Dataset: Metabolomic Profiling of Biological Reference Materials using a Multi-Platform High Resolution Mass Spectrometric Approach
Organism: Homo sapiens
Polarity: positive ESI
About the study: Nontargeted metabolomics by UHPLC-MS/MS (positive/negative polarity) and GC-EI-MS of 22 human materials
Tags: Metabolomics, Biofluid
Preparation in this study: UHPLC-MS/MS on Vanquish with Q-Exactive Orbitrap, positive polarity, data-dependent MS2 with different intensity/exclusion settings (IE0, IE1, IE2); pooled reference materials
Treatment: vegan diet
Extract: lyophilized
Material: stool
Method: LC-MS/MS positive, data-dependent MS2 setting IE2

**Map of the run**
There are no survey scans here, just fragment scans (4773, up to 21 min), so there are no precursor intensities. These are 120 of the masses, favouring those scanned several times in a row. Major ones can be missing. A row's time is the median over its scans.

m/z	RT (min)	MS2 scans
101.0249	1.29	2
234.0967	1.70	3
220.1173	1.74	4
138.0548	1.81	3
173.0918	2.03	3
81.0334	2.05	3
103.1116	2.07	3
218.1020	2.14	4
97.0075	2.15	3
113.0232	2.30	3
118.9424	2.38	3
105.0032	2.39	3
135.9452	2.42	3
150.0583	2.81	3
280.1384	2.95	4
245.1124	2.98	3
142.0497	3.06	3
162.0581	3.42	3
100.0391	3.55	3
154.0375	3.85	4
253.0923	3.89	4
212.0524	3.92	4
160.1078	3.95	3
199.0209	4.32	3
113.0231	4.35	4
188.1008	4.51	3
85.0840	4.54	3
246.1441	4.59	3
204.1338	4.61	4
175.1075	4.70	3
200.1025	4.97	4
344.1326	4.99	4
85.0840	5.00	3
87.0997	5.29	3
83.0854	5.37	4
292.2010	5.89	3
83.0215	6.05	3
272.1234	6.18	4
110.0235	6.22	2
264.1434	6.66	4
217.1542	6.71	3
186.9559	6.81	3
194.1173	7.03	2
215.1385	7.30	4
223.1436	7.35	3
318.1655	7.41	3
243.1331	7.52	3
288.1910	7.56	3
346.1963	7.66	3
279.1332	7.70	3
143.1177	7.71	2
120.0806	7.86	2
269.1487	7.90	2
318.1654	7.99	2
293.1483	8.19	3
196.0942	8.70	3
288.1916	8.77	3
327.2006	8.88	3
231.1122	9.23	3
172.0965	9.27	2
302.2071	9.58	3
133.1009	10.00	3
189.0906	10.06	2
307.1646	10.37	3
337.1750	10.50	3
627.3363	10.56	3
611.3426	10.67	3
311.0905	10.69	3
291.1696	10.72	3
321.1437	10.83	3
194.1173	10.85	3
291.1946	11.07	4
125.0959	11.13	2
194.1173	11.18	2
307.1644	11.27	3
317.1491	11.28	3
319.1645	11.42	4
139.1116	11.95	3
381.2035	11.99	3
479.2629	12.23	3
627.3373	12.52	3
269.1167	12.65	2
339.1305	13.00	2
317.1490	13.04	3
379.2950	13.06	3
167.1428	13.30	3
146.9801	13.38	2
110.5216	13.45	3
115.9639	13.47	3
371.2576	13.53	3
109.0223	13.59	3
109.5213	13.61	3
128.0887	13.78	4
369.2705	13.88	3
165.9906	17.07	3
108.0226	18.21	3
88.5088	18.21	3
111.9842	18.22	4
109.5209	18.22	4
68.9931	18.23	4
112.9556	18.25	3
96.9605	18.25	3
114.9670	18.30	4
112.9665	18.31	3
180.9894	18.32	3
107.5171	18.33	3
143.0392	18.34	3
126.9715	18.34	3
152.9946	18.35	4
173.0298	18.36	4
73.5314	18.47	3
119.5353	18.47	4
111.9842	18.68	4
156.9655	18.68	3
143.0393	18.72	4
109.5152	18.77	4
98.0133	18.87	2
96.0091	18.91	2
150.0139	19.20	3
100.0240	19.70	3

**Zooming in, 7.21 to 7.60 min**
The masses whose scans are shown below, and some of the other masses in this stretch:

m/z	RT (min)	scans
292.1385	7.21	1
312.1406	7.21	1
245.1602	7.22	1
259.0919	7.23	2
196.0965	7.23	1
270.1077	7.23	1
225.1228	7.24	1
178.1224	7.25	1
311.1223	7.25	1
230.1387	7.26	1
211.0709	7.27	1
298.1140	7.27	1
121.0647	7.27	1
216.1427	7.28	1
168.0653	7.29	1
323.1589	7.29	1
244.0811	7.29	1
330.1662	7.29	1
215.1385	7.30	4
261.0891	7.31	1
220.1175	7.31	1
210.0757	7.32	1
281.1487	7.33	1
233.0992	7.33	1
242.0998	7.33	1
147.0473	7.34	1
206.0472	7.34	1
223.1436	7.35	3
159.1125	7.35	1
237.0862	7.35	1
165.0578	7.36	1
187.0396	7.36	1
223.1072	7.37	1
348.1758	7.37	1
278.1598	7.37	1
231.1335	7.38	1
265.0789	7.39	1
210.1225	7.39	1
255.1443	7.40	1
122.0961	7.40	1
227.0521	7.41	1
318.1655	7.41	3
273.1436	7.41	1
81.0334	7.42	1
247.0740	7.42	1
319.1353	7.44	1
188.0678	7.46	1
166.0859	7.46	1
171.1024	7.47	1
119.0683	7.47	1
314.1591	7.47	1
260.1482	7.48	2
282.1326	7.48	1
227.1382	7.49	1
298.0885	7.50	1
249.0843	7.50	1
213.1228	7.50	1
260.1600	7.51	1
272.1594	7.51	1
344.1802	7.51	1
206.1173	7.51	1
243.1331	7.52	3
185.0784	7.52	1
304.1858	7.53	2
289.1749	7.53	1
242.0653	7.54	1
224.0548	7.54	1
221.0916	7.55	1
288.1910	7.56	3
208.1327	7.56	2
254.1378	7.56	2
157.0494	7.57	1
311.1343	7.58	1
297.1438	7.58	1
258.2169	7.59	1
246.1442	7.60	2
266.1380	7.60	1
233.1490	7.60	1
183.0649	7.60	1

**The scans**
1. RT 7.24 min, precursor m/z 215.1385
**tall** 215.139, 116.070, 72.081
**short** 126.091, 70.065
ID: [M+H]+, C10H18N2O3, CC(C)C(N)C(=O)N1CCCC1C(=O)O, Valylproline [level 2].
Peak formulas, by exact mass: 215.139 = C10H19N2O3+ precursor; 116.070 = C5H10NO2+ from *N1CCCC1C(=O)O; 72.081 = C4H10N+ valine immonium; 70.065 = C4H8N+ pyrrolinium (proline/pyrrolidine immonium)

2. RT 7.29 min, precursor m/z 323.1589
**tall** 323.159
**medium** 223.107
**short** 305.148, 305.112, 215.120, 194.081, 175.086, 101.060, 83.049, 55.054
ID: Neutral losses: H2O to 305.148. Candidate ion formulas, none certain: C16H23N2O5+ 0.77. If right, neutral C16H22N2O5, [M+H]+. Under C16H23N2O5+: assigned ions: 223.107 C11H15N2O3+, 194.081 C10H12NO3+, 175.086 C10H11N2O+, 101.060 C5H9O2+, 83.049 C5H7O+, 55.054 C4H7+.

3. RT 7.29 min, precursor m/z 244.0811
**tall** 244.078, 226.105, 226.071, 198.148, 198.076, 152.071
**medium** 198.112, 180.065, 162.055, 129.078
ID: Best ion formula, uncertain: C10H14NO6+. Confidence 0.87.
Peak formulas, by exact mass: 244.078 = C10H14NO6+ precursor; 226.071 = C10H12NO5+ (loss of H2O); 198.076 = C9H12NO4+ (loss of CH2O2); 180.065 = C9H10NO3+ (loss of CH2O2 + H2O); 162.055 = C9H8NO2+; 152.071 = C8H10NO2+ (loss of C2H4O4)

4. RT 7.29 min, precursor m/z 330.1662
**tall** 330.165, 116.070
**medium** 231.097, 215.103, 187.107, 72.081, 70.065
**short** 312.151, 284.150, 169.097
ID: Likely Val-Asp-Pro, CC(C)C(N)C(=O)NC(CC(=O)O)C(=O)N1CCCC1C(=O)O or a close isomer (C14H23N3O6, [M+H]+). Confidence 0.76.
Peak formulas, by exact mass: 330.165 = C14H24N3O6+ precursor; 231.097 = C9H15N2O5+ (loss of C5H9NO); 215.103 = C9H15N2O4+ (loss of C5H9NO2); 187.107 = C8H15N2O3+ (loss of C6H9NO3); 169.097 = C8H13N2O2+ (loss of C6H11NO4); 116.070 = C5H10NO2+; 72.081 = C4H10N+; 70.065 = C4H8N+

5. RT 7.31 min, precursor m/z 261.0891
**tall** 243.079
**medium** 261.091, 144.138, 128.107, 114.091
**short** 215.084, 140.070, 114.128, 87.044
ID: Best ion formula, uncertain: C10H15N2O6+. What was isolated is the M+2 isotope of that ion.

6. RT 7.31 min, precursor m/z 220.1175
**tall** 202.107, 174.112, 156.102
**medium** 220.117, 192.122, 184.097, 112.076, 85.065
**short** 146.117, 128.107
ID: C9H18NO5+; most likely C9H17NO5 as [M+H]+. No structure assigned. Confidence 0.99. Class: Carboxylic acids and derivatives.
Peak formulas, by exact mass: 220.117 = C9H18NO5+ precursor; 202.107 = C9H16NO4+ (loss of H2O); 192.122 = C8H18NO4+ (loss of CO); 184.097 = C9H14NO3+ (loss of 2 H2O); 174.112 = C8H16NO3+ (loss of CH2O2); 156.102 = C8H14NO2+ (loss of CH2O2 + H2O); 146.117 = C7H16NO2+ (loss of C2H2O3); 128.107 = C7H14NO+ (loss of C2H4O4); 112.076 = C6H10NO+ (loss of C3H8O4); 85.065 = C5H9O+ (loss of C4H9NO4)

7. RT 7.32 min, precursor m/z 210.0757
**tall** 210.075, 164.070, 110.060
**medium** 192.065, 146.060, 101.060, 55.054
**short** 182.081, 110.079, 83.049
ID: C10H12NO4+; most likely C10H11NO4 as [M+H]+. No structure assigned. Confidence 0.91.
Peak formulas, by exact mass: 210.075 = C10H12NO4+ precursor; 192.065 = C10H10NO3+ (loss of H2O); 182.081 = C9H12NO3+ (loss of CO); 164.070 = C9H10NO2+ (loss of CH2O2); 146.060 = C9H8NO+ (loss of CH2O2 + H2O); 110.060 = C6H8NO+ (loss of C4H4O3); 101.060 = C5H9O2+ (loss of C5H3NO2); 83.049 = C5H7O+ (loss of C5H5NO3); 55.054 = C4H7+ (loss of C6H5NO4)

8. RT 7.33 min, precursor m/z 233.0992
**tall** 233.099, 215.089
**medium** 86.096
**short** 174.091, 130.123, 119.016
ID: Neutral losses: H2O to 215.089. By mass alone: 86.096 C5H12N+. Often a marker: 86.096 (leucine or isoleucine immonium); isomers are possible.

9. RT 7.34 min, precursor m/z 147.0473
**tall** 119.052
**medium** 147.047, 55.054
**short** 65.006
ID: The ion is C6H11O2S+. Confidence 0.99.
Peak formulas, by exact mass: 147.047 = C6H11O2S+ precursor; 119.052 = C5H11OS+ (loss of CO); 65.006 = CH5OS+ (loss of C5H6O); 55.054 = C4H7+ (loss of C2H4O2S)

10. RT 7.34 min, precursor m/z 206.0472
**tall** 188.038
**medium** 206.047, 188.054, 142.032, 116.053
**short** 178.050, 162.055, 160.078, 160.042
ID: Neutral losses: H2O to 188.038, CH2O2 + H2O to 142.032. Candidate ion formulas, none certain: C7H12NO4S+ 0.68. If right, neutral C7H11NO4S, [M+H]+. Under C7H12NO4S+: assigned ions: 188.038 C7H10NO3S+, 160.042 C6H10NO2S+, 142.032 C6H8NOS+, 116.053 C5H10NS+.

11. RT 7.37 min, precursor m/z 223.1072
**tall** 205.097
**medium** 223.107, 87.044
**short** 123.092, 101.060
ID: The ion is C11H15N2O3+. Confidence 0.99.
Peak formulas, by exact mass: 223.107 = C11H15N2O3+ precursor; 205.097 = C11H13N2O2+ (loss of H2O); 123.092 = C7H11N2+ (loss of C4H4O3); 101.060 = C5H9O2+ (loss of C6H6N2O); 87.044 = C4H7O2+ (loss of C7H8N2O)

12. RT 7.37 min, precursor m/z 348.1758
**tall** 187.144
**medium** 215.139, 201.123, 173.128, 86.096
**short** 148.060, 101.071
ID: C14H26N3O7+; most likely C14H25N3O7 as [M+H]+. No structure assigned. Confidence 0.91. Class: Polypeptides.
Peak formulas, by exact mass: 215.139 = C10H19N2O3+ (loss of C4H7NO4); 201.123 = C9H17N2O3+ (loss of C5H9NO4); 187.144 = C9H19N2O2+ (loss of C5H7NO5); 173.128 = C8H17N2O2+ (loss of C6H9NO5); 148.060 = C5H10NO4+; 101.071 = C4H9N2O+; 86.096 = C5H12N+

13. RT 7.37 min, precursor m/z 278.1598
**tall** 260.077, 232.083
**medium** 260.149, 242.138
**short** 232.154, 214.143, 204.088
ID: Best ion formula, uncertain: C12H24NO6+. A better scan would help confirm this.

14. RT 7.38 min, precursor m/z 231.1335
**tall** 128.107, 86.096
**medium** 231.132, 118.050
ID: C10H19N2O4+; most likely C10H18N2O4 as [M+H]+. No structure assigned. Confidence 0.71. Class: Carboxylic acids and derivatives.
Peak formulas, by exact mass: 231.132 = C10H19N2O4+ precursor; 128.107 = C7H14NO+ (loss of C3H5NO3); 118.050 = C4H8NO3+ (loss of C6H11NO); 86.096 = C5H12N+ (loss of C5H7NO4)
Chance of each structure for C10H18N2O4 [M+H]+: 2-[[(2S)-2-acetamido-4-methylpentanoyl]amino]acetic acid, CC(=O)NC(CC(C)C)C(=O)NCC(=O)O: 0.13; not listed: 0.87

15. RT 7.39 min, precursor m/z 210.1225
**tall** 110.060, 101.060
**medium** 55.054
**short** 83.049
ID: By mass alone: 110.060 C6H8NO+, 101.060 C5H9O2+, 83.049 C5H7O+, 55.054 C4H7+. Candidate ion formulas, none certain: C10H16N3O2+ 0.31.

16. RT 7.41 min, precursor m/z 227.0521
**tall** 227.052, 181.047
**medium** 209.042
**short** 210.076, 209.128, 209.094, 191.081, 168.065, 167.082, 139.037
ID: The ion is C8H12NaO6+. Confidence 0.93.
Peak formulas, by exact mass: 227.052 = C8H12NaO6+ precursor; 209.042 = C8H10NaO5+ (loss of H2O); 181.047 = C7H10NaO4+ (loss of CH2O2); 139.037 = C5H8NaO3+ (loss of C3H4O3)

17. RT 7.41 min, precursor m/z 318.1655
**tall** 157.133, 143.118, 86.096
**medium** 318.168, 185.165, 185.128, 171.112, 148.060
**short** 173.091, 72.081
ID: C13H24N3O6+; most likely C13H23N3O6 as [M+H]+. No structure assigned. Confidence 0.96.
Peak formulas, by exact mass: 318.168 = C13H24N3O6+ precursor; 185.165 = C10H21N2O+ (loss of C3H3NO5); 185.128 = C9H17N2O2+ (loss of C4H7NO4); 173.091 = C7H13N2O3+ (loss of C6H11NO3); 171.112 = C8H15N2O2+ (loss of C5H9NO4); 157.133 = C8H17N2O+ (loss of C5H7NO5); 148.060 = C5H10NO4+ (loss of C8H14N2O2); 143.118 = C7H15N2O+ (loss of C6H9NO5); 86.096 = C5H12N+; 72.081 = C4H10N+

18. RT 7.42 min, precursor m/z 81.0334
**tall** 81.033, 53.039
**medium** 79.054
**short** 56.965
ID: The ion is C5H5O+. Possibly formed in the source. Confidence 0.97.
Peak formulas, by exact mass: 81.033 = C5H5O+ precursor; 53.039 = C4H5+ (loss of CO)

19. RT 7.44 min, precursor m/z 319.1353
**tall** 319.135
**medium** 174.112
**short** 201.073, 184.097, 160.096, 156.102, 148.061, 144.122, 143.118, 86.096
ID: By mass alone: 160.096 C7H14NO3+, 86.096 C5H12N+.

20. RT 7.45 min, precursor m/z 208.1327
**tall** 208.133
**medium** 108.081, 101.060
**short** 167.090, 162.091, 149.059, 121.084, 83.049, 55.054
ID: The ion is C12H18NO2+. Confidence 1.00.
Peak formulas, by exact mass: 208.133 = C12H18NO2+ precursor; 162.091 = C10H12NO+ (loss of C2H6O); 149.059 = C9H9O2+ (loss of C3H9N); 108.081 = C7H10N+ (loss of C5H8O2); 101.060 = C5H9O2+ (loss of C7H9N); 83.049 = C5H7O+ (loss of C7H11NO); 55.054 = C4H7+ (loss of C8H11NO2)

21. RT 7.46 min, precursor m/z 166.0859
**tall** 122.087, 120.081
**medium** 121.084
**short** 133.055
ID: [M+H]+ of C9H11NO2, probably Phenylalanine, NC(Cc1ccccc1)C(=O)O. Confidence 0.90.
Peak formulas, by exact mass: 120.081 = C8H10N+ phenylalanine immonium
Chance of each structure for C9H11NO2 [M+H]+: Phenylalanine, NC(Cc1ccccc1)C(=O)O: 0.90; not listed: 0.10

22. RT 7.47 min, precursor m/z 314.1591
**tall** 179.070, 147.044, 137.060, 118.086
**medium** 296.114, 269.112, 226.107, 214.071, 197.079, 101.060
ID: Best ion formula, uncertain: C15H24NO6+. Confidence 0.59.
Peak formulas, by exact mass: 226.107 = C11H16NO4+ (loss of C4H8O2); 214.071 = C9H12NO5+ (loss of C6H12O); 179.070 = C10H11O3+ (loss of C5H13NO3); 147.044 = C9H7O2+; 137.060 = C8H9O2+ (loss of C7H15NO4); 118.086 = C5H12NO2+ (loss of C10H12O4); 101.060 = C5H9O2+

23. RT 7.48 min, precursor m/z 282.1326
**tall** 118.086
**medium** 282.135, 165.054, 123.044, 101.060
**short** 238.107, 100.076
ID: Best ion formula, uncertain: C14H20NO5+. Confidence 0.64.
Peak formulas, by exact mass: 282.135 = C14H20NO5+ precursor; 238.107 = C12H16NO4+ (loss of C2H4O); 165.054 = C9H9O3+ (loss of C5H11NO2); 123.044 = C7H7O2+ (loss of C7H13NO3); 118.086 = C5H12NO2+ (loss of C9H8O3); 101.060 = C5H9O2+ (loss of C9H11NO3); 100.076 = C5H10NO+ (loss of C9H10O4)

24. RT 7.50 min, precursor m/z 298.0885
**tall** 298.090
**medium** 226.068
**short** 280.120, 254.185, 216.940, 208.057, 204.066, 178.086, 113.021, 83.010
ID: C11H17NNaO7+; most likely C11H17NO7 as [M+Na]+. No structure assigned. Confidence 0.96.
Peak formulas, by exact mass: 298.090 = C11H17NNaO7+ precursor; 226.068 = C8H13NNaO5+ (loss of C3H4O2); 208.057 = C8H11NNaO4+ (loss of C3H6O3); 204.066 = C11H10NO3+; 178.086 = C10H12NO2+; 113.021 = C3H6NaO3+ (loss of C8H11NO4); 83.010 = C2H4NaO2+
Chance of each structure for C11H17NO7 [M+Na]+: CC(O)=NC1C2OCC(O2)C(O)C1OC(C)C(=O)O: 0.48; CC(=O)NC1C2COC(O2)C(O)C1OC(C)C(=O)O: 0.05; not listed: 0.47

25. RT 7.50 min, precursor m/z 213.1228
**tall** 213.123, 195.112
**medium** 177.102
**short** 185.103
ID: C10H17N2O3+; most likely C10H16N2O3 as [M+H]+. No structure assigned. Confidence 0.99. Class: Diazines.
Peak formulas, by exact mass: 213.123 = C10H17N2O3+ precursor; 195.112 = C10H15N2O2+ (loss of H2O); 177.102 = C10H13N2O+ (loss of 2 H2O)
Chance of each structure for C10H16N2O3 [M+H]+: OCCc1cnc(CCO)c(CCO)n1 (in silico): 0.15; CC(O)c1nc(CCO)cnc1CCO (in silico): 0.03; not listed: 0.82

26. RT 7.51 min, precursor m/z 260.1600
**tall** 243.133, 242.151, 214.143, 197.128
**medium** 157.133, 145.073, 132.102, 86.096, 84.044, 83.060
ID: C11H22N3O4+; most likely C11H21N3O4 as [M+H]+. No structure assigned. Confidence 0.94. Class: Carboxylic acids and derivatives.
Peak formulas, by exact mass: 243.133 = C11H19N2O4+ (loss of NH3); 197.128 = C10H17N2O2+ (loss of CH5NO2); 157.133 = C8H17N2O+ (loss of C3H5NO3); 132.102 = C6H14NO2+ (loss of C5H8N2O2); 86.096 = C5H12N+ (loss of C6H10N2O4); 84.044 = C4H6NO+ (loss of C7H16N2O3); 83.060 = C4H7N2+ (loss of C7H15NO4)
Chance of each structure for C11H21N3O4 [M+H]+: Gln-Ile, CCC(C)C(NC(=O)C(N)CCC(N)=O)C(=O)O: 0.10; Gln-Leu, CC(C)CC(NC(=O)C(N)CCC(N)=O)C(=O)O: 0.06; not listed: 0.84

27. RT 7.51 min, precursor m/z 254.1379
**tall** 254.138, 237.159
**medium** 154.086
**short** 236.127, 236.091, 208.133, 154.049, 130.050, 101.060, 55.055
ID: Best ion formula, uncertain: C13H20NO4+.

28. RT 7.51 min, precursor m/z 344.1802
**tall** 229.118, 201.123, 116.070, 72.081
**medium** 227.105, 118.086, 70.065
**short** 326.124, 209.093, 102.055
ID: C15H26N3O6+; most likely C15H25N3O6 as [M+H]+. No structure assigned. Confidence 0.98.
Peak formulas, by exact mass: 229.118 = C10H17N2O4+ (loss of C5H9NO2); 227.105 = C13H13N3O+•; 209.093 = C10H13N2O3+ (loss of C5H13NO3); 201.123 = C9H17N2O3+ (loss of C6H9NO3); 118.086 = C5H12NO2+; 116.070 = C5H10NO2+; 102.055 = C4H8NO2+; 72.081 = C4H10N+; 70.065 = C4H8N+
Chance of each structure for C15H25N3O6 [M+H]+: Val-Glu-Pro, CC(C)C(N)C(=O)NC(CCC(=O)O)C(=O)N1CCCC1C(=O)O: 0.38; Glu-Val-Pro, CC(C)C(NC(=O)C(N)CCC(=O)O)C(=O)N1CCCC1C(=O)O: 0.11; not listed: 0.51

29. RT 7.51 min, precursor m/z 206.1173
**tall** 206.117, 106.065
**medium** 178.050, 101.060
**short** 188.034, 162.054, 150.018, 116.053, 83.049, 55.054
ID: The ion is C12H16NO2+. Confidence 0.99.
Peak formulas, by exact mass: 206.117 = C12H16NO2+ precursor; 162.054 = C9H8NO2+ (loss of C3H8); 106.065 = C7H8N+ (loss of C5H8O2); 101.060 = C5H9O2+ (loss of C7H7N); 83.049 = C5H7O+ (loss of C7H9NO); 55.054 = C4H7+ (loss of C8H9NO2)

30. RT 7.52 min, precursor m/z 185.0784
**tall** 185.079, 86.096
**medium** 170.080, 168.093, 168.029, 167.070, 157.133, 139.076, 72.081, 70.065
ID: No annotation.

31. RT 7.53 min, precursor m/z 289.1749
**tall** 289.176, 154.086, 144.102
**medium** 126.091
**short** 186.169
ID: C13H25N2O5+; most likely C13H24N2O5 as [M+H]+. No structure assigned. Confidence 0.93. Class: Carboxylic acids and derivatives.
Peak formulas, by exact mass: 289.176 = C13H25N2O5+ precursor; 154.086 = C8H12NO2+ (loss of C5H13NO3); 144.102 = C7H14NO2+ (loss of C6H11NO3); 126.091 = C7H12NO+ (loss of C6H13NO4)

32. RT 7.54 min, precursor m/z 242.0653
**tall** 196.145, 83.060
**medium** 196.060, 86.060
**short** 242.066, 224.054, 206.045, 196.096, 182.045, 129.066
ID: The ion is C10H12NO6+. Another ion of the same compound would help confirm this.

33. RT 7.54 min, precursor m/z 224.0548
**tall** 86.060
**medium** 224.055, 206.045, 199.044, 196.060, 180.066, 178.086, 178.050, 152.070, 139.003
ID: The ion is C10H10NO5+. Confidence 1.00. Class: Carboxylic acids and derivatives.
Peak formulas, by exact mass: 224.055 = C10H10NO5+ precursor; 206.045 = C10H8NO4+ (loss of H2O); 196.060 = C9H10NO4+ (loss of CO); 180.066 = C9H10NO3+ (loss of CO2); 178.050 = C9H8NO3+ (loss of CH2O2); 152.070 = C8H10NO2+ (loss of C2O3)

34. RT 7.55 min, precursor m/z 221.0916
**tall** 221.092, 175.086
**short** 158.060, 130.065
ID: C11H13N2O3+; most likely C11H12N2O3 as [M+H]+. No structure assigned. Confidence 0.96. Class: Indoles and derivatives.
Peak formulas, by exact mass: 221.092 = C11H13N2O3+ precursor; 175.086 = C10H11N2O+ (loss of CH2O2); 158.060 = C10H8NO+ (loss of CH5NO2); 130.065 = C9H8N+ (loss of C2H5NO3)
Chance of each structure for C11H12N2O3 [M+H]+: Oxindolylalanine, NC(CC1C(=O)Nc2ccccc21)C(=O)O: 0.58; O=C(O)C1CC2c3ccccc3NOC2N1: 0.04; 2-(3-amino-2-oxo-3,4-dihydro-1H-quinolin-4-yl)acetic acid, NC1C(=O)Nc2ccccc2C1CC(=O)O: 0.04; O=C(O)C1CC2(O)c3ccccc3NC2N1: 0.03; not listed: 0.31

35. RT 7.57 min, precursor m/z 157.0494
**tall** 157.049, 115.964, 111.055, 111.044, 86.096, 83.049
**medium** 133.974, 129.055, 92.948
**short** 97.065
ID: Neutral losses: CO to 129.055, CH2O2 to 111.044, C2H2O3 to 83.049. By mass alone: 129.055 C6H9O3+, 111.055 C5H7N2O+, 111.044 C6H7O2+, 97.065 C6H9O+, 83.049 C5H7O+.

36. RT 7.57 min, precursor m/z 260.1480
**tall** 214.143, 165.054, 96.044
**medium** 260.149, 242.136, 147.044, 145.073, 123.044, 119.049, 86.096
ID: The ion is C12H22NO5+. Confidence 0.99. Class: Carboxylic acids and derivatives.
Peak formulas, by exact mass: 260.149 = C12H22NO5+ precursor; 214.143 = C11H20NO3+ (loss of CH2O2); 165.054 = C9H9O3+; 147.044 = C9H7O2+; 123.044 = C7H7O2+; 119.049 = C8H7O+; 96.044 = C5H6NO+ (loss of C7H16O4); 86.096 = C5H12N+ (loss of C7H10O5)

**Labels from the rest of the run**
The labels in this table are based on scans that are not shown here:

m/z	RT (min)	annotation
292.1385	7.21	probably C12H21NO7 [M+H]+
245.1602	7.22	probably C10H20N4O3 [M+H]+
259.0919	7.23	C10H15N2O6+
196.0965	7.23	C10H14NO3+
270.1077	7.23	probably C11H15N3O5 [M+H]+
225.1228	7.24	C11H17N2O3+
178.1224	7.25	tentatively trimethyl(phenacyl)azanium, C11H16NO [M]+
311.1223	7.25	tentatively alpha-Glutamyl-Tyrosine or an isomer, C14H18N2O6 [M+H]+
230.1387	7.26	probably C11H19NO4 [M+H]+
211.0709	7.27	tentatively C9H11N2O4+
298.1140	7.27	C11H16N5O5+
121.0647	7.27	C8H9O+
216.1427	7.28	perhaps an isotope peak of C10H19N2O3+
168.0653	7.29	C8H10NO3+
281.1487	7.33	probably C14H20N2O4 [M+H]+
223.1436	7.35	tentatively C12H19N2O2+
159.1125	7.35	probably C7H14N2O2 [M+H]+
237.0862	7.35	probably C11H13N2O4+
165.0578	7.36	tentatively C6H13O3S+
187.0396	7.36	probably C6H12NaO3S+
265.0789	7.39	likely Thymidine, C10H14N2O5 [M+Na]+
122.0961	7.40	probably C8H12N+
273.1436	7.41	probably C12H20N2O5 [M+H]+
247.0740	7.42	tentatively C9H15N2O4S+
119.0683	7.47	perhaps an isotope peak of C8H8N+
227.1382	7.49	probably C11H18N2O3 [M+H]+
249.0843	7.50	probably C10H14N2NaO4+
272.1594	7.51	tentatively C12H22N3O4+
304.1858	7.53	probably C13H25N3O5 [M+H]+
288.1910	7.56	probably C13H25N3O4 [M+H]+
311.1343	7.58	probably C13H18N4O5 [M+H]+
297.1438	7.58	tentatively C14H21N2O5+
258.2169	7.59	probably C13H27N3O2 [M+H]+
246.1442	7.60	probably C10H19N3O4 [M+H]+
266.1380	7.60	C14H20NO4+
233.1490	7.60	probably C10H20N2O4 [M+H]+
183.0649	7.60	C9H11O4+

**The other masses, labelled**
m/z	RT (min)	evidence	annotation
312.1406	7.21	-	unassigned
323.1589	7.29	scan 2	unassigned
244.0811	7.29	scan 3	tentatively C10H14NO6+
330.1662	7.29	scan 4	likely Val-Asp-Pro or an isomer, C14H23N3O6 [M+H]+
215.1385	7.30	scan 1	putatively Valylproline, C10H18N2O3 [M+H]+
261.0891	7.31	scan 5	perhaps an isotope peak of C10H15N2O6+
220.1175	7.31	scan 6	probably C9H17NO5 [M+H]+
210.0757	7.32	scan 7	probably C10H11NO4 [M+H]+
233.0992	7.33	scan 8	unassigned
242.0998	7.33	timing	probably [M+Na]+ of the molecule that gives 220.1175 (C9H17NO5)
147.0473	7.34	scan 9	C6H11O2S+
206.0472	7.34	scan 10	unassigned
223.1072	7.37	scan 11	C11H15N2O3+
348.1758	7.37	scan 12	probably C14H25N3O7 [M+H]+
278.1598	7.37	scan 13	tentatively C12H24NO6+
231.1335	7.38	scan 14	probably C10H18N2O4 [M+H]+
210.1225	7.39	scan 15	unassigned
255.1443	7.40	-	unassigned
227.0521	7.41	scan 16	C8H12NaO6+
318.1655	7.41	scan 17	probably C13H23N3O6 [M+H]+
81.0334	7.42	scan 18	C5H5O+
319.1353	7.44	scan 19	unassigned
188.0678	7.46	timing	probably [M+Na]+ of the molecule that gives 166.0859 (likely Phenylalanine)
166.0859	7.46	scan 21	likely Phenylalanine, C9H11NO2 [M+H]+
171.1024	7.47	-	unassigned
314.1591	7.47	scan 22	tentatively C15H24NO6+
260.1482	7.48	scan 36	C12H22NO5+
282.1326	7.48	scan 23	tentatively C14H20NO5+
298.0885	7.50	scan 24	probably C11H17NO7 [M+Na]+
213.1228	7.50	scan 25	probably C10H16N2O3 [M+H]+
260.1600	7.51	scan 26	probably C11H21N3O4 [M+H]+
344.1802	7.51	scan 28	probably C15H25N3O6 [M+H]+
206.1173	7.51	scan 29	C12H16NO2+
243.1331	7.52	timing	probably [M+H-NH3]+ of the molecule that gives 260.1600 (C11H21N3O4)
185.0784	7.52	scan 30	unassigned
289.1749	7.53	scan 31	probably C13H24N2O5 [M+H]+
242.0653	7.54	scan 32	probably C10H12NO6+
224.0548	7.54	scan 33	C10H10NO5+
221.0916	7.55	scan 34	probably C11H12N2O3 [M+H]+
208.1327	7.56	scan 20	C12H18NO2+
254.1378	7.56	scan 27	tentatively C13H20NO4+
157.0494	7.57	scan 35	unassigned

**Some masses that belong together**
- At 7.31 min, 2 masses probably come from one molecule, C9H17NO5: 220.1175 [M+H]+ and 242.0998 [M+Na]+.
- At 7.46 min, 2 masses probably come from one molecule, likely Phenylalanine (C9H11NO2): 166.0859 [M+H]+ and 188.0678 [M+Na]+.
- At 7.51 min, 2 masses probably come from one molecule, C11H21N3O4: 260.1600 [M+H]+ and 243.1331 [M+H-NH3]+.